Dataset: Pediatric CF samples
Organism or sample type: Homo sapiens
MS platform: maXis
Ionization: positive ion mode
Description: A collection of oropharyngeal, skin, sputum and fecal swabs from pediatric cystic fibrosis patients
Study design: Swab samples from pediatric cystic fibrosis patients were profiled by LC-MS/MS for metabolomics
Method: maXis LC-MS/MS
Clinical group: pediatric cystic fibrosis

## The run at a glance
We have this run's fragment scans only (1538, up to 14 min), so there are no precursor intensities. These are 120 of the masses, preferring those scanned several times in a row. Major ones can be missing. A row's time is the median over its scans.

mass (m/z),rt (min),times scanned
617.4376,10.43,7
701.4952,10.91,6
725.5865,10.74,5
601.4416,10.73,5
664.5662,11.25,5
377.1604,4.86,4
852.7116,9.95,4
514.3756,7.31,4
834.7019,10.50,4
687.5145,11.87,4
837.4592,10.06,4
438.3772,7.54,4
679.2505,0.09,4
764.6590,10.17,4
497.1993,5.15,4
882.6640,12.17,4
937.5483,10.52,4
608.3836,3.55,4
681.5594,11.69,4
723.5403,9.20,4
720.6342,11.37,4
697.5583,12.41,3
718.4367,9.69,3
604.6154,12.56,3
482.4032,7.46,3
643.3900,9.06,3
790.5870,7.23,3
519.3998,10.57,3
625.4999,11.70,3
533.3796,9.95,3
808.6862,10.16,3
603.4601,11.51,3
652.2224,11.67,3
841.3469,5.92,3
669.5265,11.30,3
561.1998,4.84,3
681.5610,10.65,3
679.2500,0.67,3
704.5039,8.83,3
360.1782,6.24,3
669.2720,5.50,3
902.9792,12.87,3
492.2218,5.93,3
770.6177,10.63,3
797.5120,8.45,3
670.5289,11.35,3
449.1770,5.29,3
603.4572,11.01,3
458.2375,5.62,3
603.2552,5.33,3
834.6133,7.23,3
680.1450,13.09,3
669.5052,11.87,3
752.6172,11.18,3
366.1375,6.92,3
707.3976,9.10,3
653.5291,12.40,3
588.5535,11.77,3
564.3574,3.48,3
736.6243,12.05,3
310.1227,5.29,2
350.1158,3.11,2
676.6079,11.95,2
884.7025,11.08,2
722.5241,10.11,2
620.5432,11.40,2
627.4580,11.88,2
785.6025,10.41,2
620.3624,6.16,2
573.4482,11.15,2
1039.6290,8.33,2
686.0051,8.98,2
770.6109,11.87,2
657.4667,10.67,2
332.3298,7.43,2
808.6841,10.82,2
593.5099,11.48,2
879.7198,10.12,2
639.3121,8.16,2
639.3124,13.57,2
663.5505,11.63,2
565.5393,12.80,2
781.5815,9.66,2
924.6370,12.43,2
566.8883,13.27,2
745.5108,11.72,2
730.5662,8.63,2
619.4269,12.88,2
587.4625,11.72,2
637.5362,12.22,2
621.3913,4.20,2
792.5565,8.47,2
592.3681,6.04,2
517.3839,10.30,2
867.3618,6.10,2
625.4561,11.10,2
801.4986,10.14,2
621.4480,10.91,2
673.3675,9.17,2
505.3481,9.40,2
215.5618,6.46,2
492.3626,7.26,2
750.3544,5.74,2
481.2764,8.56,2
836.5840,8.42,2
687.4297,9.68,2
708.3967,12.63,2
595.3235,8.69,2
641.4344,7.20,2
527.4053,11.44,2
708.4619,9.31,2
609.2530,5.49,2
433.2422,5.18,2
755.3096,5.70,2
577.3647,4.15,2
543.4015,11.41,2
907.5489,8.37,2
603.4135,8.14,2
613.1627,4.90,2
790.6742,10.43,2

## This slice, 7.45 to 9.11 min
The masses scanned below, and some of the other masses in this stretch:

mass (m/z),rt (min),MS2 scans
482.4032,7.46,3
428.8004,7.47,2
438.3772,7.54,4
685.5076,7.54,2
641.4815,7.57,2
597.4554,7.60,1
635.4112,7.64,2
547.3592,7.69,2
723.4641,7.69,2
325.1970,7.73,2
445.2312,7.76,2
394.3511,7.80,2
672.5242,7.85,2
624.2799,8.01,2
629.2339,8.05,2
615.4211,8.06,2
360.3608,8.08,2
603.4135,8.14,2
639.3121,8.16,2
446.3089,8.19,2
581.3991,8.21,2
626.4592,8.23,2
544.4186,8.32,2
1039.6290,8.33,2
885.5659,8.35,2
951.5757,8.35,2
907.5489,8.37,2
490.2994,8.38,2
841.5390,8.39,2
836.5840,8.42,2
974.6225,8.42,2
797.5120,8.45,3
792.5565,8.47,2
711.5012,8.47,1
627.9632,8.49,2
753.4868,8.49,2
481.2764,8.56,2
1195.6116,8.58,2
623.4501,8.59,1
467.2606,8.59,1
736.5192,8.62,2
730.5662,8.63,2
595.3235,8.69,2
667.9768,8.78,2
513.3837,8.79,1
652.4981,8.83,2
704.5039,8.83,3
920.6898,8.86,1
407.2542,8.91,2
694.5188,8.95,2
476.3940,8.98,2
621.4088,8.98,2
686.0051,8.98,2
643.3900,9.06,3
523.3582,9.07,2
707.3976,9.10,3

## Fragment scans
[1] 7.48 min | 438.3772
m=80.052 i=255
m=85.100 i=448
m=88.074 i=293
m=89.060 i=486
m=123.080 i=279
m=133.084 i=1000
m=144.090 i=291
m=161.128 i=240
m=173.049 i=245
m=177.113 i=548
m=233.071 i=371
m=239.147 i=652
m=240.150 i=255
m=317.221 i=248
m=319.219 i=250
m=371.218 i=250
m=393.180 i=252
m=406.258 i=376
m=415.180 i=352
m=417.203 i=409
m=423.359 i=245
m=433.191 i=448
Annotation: Ion formula probably C23H52NO6+. Some main peaks are unassigned, so the spectrum may be mixed.

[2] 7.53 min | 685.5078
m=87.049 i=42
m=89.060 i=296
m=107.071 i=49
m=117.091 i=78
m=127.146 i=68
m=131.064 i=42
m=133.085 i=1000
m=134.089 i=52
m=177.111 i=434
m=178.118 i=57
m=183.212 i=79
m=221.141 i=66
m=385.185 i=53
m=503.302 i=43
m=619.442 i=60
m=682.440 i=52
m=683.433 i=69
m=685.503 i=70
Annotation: Ion formula probably C35H73O12+. A better scan would help confirm this.
Candidates for C35H72O12 [M+H]+, with the chance of each:
- CCCCCCCCCCCCCOCCOCCOCCOCCOCCOCCOCCOCCOCCOCCOCCO, p=0.09
- CC(C)CCCCCCCCCCOCCOCCOCCOCCOCCOCCOCCOCCOCCOCCOCCO, p=0.05
- other, p=0.86
Fragment ions:
- 685.503 = precursor
- 619.442 = C33H63O10+
- 503.302 = C22H47O12+
- 133.085 = C6H13O3+
- 117.091 = C6H13O2+

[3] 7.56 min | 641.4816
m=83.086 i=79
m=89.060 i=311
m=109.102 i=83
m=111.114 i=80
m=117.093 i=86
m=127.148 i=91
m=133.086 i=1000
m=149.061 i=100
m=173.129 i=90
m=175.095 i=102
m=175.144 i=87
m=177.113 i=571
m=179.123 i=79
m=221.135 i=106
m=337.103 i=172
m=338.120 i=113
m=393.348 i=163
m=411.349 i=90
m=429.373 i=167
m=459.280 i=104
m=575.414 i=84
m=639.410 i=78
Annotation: C33H69O11+; most likely C33H68O11 as [M+H]+. No structure assigned. Likely class: Organooxygen compounds.
Candidates for C33H68O11 [M+H]+, with the chance of each:
- C13-Alcohol-10-ethoxylate, CCCCCCCCCCCCCOCCOCCOCCOCCOCCOCCOCCOCCOCCOCCO, p=0.29
- other, p=0.71
Fragment ions:
- 575.414 = C31H59O9+
- 459.280 = C20H43O11+
- 175.095 = C8H15O4+
- 133.086 = C6H13O3+
- 127.148 = C9H19+
- 109.102 = C8H13+
- 89.060 = C4H9O2+
- 83.086 = C6H11+

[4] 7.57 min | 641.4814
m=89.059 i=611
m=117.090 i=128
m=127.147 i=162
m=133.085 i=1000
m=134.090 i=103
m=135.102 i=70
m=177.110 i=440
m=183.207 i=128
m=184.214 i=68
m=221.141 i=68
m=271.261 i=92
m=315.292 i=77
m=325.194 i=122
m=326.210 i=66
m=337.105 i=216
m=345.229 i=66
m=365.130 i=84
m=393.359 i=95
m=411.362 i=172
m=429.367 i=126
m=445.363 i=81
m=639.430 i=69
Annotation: C33H69O11+; most likely C33H68O11 as [M+H]+. No structure assigned. Likely class: Organooxygen compounds.
Candidates for C33H68O11 [M+H]+, with the chance of each:
- C13-Alcohol-10-ethoxylate, CCCCCCCCCCCCCOCCOCCOCCOCCOCCOCCOCCOCCOCCOCCO, p=0.31
- other, p=0.69
Fragment ions:
- 135.102 = C6H15O3+
- 133.085 = C6H13O3+
- 127.147 = C9H19+
- 117.090 = C6H13O2+
- 89.059 = C4H9O2+

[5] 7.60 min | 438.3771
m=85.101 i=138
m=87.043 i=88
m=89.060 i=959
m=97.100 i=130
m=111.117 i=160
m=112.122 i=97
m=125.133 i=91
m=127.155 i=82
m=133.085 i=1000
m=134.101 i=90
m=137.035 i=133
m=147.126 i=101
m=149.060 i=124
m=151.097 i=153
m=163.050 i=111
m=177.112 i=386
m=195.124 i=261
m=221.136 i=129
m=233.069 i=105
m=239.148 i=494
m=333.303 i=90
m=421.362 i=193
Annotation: Ion formula probably C23H52NO6+.
Candidates for C23H48O6 [M+NH4]+, with the chance of each:
- 2-[2-[2-[2-(2-tridecoxyethoxy)ethoxy]ethoxy]ethoxy]ethanol, CCCCCCCCCCCCCOCCOCCOCCOCCOCCO, p=0.37
- other, p=0.63
Fragment ions:
- 239.148 = C10H23O6+
- 151.097 = C6H15O4+
- 111.117 = C8H15+
- 97.100 = C7H13+
- 87.043 = C4H7O2+
- 85.101 = C6H13+

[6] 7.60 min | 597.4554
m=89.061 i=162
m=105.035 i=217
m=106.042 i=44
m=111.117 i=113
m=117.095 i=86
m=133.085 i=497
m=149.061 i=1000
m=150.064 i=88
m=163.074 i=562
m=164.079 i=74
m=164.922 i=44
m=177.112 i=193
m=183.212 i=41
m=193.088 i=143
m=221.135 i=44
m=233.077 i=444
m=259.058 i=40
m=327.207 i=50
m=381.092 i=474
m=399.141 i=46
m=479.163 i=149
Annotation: Ion formula probably C31H65O10+. A better scan would help confirm this.

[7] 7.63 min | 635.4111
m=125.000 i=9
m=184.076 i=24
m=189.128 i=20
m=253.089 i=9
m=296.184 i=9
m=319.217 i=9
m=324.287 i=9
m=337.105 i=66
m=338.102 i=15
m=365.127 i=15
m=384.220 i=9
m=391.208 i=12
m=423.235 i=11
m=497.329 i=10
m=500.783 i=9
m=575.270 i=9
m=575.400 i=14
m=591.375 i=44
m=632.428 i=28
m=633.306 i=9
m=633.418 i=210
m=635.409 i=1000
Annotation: Ion formula probably C31H64KO10+. This ion alone may not settle the call.

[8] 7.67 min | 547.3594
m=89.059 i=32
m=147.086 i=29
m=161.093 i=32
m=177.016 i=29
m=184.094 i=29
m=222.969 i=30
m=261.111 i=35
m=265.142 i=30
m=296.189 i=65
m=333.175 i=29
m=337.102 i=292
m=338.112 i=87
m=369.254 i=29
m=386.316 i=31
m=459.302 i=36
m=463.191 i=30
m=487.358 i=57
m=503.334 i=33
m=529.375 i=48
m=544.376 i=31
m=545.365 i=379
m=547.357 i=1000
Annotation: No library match. No confident formula. Fragments with one fitting formula: 89.059 C4H9O2+.

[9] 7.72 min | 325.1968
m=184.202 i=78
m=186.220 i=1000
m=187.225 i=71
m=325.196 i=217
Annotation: Ion formula probably C16H30NaO5+. This ion alone may not settle the call. Some main peaks are unassigned, so the spectrum may be mixed.

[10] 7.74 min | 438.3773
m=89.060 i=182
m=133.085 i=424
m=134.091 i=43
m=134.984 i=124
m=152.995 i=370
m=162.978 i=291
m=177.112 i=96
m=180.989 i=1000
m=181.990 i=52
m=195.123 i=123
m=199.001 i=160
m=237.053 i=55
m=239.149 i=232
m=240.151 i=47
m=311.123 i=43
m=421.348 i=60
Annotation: C23H52NO6+; most likely C23H48O6 as [M+NH4]+. No structure assigned. Some main peaks are unassigned, so the spectrum may be mixed.

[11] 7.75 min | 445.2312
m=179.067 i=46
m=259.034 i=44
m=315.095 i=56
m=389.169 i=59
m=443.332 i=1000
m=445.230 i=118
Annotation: Ion formula probably C20H39NaO7P+. Some main peaks are unassigned, so the spectrum may be mixed.

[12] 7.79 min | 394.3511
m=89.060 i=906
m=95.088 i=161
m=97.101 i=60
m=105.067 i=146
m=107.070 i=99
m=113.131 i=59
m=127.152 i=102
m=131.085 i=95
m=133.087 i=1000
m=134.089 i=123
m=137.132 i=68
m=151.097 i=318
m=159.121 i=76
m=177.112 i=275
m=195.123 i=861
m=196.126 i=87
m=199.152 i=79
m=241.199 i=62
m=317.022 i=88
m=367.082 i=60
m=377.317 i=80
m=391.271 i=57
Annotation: C21H48NO5+; most likely C21H44O5 as [M+NH4]+. No structure assigned. Likely class: Organooxygen compounds. A better scan would help confirm this.
Candidates for C21H44O5 [M+NH4]+, with the chance of each:
- 2-[2-[2-(2-tridecoxyethoxy)ethoxy]ethoxy]ethanol, CCCCCCCCCCCCCOCCOCCOCCOCCO, p=0.14
- CCCCCCCCCCCC(C)OCCOCCOCCOCCO (in silico), p=0.03
- other, p=0.83
Fragment ions:
- 195.123 = C8H19O5+
- 137.132 = C10H17+
- 131.085 = C10H11+
- 113.131 = C8H17+
- 107.070 = C4H11O3+
- 97.101 = C7H13+

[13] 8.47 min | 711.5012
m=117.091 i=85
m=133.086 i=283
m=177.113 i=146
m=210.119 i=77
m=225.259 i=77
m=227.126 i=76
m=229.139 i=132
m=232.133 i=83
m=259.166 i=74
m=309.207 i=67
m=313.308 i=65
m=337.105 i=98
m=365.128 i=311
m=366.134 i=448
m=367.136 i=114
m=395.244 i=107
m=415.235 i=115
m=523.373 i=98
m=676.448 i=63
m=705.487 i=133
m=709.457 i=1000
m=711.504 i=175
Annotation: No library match. No confident formula. Fragments with one fitting formula: 133.086 C6H13O3+, 117.091 C6H13O2+.

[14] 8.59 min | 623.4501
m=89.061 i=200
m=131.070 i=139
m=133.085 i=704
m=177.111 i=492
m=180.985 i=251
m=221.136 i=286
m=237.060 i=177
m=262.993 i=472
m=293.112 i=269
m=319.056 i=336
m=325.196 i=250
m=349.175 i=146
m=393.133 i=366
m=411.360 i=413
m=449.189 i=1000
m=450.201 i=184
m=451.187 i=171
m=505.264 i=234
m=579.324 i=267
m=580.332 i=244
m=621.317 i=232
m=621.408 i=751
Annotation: Ion formula probably C36H63O8+. Some main peaks are unassigned, so the spectrum may be mixed.

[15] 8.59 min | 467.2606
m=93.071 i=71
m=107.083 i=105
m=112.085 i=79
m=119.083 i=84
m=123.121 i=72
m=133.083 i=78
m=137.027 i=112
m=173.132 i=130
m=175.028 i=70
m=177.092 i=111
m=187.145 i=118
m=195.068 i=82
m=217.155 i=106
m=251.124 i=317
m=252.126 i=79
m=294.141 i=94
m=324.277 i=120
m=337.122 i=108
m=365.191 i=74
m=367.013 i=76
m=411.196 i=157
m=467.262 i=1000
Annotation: Ion formula probably C23H40NaO8+.

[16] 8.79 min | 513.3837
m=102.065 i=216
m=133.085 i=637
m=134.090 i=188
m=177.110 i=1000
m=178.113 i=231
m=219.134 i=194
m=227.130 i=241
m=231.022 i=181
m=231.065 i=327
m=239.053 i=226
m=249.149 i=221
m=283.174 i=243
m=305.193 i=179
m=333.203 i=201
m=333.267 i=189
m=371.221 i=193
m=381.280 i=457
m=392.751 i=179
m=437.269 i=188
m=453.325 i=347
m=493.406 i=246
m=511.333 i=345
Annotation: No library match. No confident formula. Fragments with one fitting formula: 102.065 C3H8N3O+.

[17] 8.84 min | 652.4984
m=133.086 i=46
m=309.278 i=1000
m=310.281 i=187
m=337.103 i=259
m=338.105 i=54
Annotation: [M+NH4]+ of C34H66O10; a weak lead is CCCCCCCCC=CCCCCCCCC(=O)OCCOCCOCCOCCOCCOCCOCCOCCO or something close to it.
Fragment ions:
- 309.278 = C20H37O2+

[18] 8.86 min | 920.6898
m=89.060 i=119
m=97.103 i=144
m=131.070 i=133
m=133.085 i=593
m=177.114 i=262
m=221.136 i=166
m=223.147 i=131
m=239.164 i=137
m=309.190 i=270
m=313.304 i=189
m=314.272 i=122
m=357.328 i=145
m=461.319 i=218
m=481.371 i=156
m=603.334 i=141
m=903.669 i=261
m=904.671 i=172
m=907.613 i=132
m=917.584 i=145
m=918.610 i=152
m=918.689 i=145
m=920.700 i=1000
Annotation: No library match. No confident formula. Fragments with one fitting formula: 131.070 C6H11O3+, 89.060 C4H9O2+.

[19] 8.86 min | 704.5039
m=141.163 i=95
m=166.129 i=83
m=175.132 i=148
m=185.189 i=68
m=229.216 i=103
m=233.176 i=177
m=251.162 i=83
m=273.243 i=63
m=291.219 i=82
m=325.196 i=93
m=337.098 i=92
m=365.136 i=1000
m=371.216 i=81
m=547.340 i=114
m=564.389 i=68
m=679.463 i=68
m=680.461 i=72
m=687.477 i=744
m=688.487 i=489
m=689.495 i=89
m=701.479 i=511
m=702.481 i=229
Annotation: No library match. Ranked ion formulas (unconfirmed): C39H71NNaO8+ 0.23. Losses from the precursor: NH3 to 687.477. Fragments with one fitting formula: 141.163 C10H21+.

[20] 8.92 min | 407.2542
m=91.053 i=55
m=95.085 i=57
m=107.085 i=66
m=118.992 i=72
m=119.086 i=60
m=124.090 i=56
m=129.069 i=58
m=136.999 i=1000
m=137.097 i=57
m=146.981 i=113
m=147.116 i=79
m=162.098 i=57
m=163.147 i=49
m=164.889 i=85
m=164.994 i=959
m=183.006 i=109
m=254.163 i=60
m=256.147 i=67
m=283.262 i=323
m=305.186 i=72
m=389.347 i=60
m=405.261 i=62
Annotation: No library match. No confident formula. Fragments with one fitting formula: 147.116 C11H15+, 129.069 C10H9+, 119.086 C9H11+, 107.085 C8H11+, 95.085 C7H11+.

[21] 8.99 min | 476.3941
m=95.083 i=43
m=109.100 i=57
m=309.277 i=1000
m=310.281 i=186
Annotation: C26H54NO6+; most likely C26H50O6 as [M+NH4]+. No structure assigned. Some main peaks are unassigned, so the spectrum may be mixed.

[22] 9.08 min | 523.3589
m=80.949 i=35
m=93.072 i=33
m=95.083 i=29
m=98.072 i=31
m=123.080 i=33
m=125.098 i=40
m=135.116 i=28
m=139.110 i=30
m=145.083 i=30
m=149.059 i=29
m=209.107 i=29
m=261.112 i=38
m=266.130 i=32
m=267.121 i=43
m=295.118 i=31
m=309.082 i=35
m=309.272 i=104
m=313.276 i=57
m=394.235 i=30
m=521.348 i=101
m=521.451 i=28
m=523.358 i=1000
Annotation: Ion formula probably C30H51O7+. A better scan would help confirm this.

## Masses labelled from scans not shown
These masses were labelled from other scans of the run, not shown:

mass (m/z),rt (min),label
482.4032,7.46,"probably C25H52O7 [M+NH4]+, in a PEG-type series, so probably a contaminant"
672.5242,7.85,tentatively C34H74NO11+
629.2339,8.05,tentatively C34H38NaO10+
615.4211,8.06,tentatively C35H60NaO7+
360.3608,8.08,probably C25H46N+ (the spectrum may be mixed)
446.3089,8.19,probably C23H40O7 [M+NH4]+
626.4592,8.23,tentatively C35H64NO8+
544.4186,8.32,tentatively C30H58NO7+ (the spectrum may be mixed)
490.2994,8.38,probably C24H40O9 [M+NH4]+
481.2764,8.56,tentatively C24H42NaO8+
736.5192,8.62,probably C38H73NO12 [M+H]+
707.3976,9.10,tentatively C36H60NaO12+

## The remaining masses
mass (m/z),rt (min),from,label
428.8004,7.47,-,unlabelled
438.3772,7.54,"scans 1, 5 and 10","probably C23H48O6 [M+NH4]+ (the spectrum may be mixed), in a PEG-type series, so probably a contaminant"
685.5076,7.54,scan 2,tentatively C35H73O12+
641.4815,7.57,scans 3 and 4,probably C33H68O11 [M+H]+
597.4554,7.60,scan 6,tentatively C31H65O10+
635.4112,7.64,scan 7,"tentatively C31H64KO10+, in a PEG-type series, so probably a contaminant"
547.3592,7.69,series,"probably a PEG-type polymer or detergent, one of a series 44.026 Da apart in neutral mass"
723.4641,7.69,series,"probably a PEG-type polymer or detergent, one of a series 44.026 Da apart in neutral mass"
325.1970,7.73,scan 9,tentatively C16H30NaO5+ (the spectrum may be mixed)
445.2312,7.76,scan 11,tentatively C20H39NaO7P+ (the spectrum may be mixed)
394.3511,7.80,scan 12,"probably C21H44O5 [M+NH4]+, in a PEG-type series, so probably a contaminant"
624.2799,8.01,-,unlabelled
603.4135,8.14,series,"probably a PEG-type polymer or detergent, one of a series 44.026 Da apart in neutral mass"
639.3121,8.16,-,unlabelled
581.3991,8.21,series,"probably a PEG-type polymer or detergent, one of a series 44.026 Da apart in neutral mass"
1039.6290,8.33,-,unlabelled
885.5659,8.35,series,"probably a PEG-type polymer or detergent, one of a series 44.026 Da apart in neutral mass"
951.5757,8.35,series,"probably a PEG-type polymer or detergent, one of a series 44.026 Da apart in neutral mass"
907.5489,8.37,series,"probably a PEG-type polymer or detergent, one of a series 44.026 Da apart in neutral mass"
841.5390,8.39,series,"probably a PEG-type polymer or detergent, one of a series 44.026 Da apart in neutral mass"
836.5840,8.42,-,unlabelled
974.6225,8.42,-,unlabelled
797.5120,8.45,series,"probably a PEG-type polymer or detergent, one of a series 44.026 Da apart in neutral mass"
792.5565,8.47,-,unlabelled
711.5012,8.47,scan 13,unlabelled
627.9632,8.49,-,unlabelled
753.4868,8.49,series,"probably a PEG-type polymer or detergent, one of a series 44.026 Da apart in neutral mass"
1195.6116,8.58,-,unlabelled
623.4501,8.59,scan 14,tentatively C36H63O8+ (the spectrum may be mixed)
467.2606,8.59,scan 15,tentatively C23H40NaO8+
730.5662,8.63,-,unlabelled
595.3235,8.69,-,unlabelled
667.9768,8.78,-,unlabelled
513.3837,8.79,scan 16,unlabelled
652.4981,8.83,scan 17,"tentatively CCCCCCCCC=CCCCCCCCC(=O)OCCOCCOCCOCCOCCOCCOCCOCCO or an isomer, C34H66O10 [M+NH4]+, usually a lab contaminant"
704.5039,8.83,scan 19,unlabelled
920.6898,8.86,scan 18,unlabelled
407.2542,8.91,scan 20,unlabelled
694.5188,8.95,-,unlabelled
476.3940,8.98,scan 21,probably C26H50O6 [M+NH4]+ (the spectrum may be mixed)
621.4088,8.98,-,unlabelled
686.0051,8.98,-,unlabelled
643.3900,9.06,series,"probably a PEG-type polymer or detergent, one of a series 44.026 Da apart in neutral mass"
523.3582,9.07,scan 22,tentatively C30H51O7+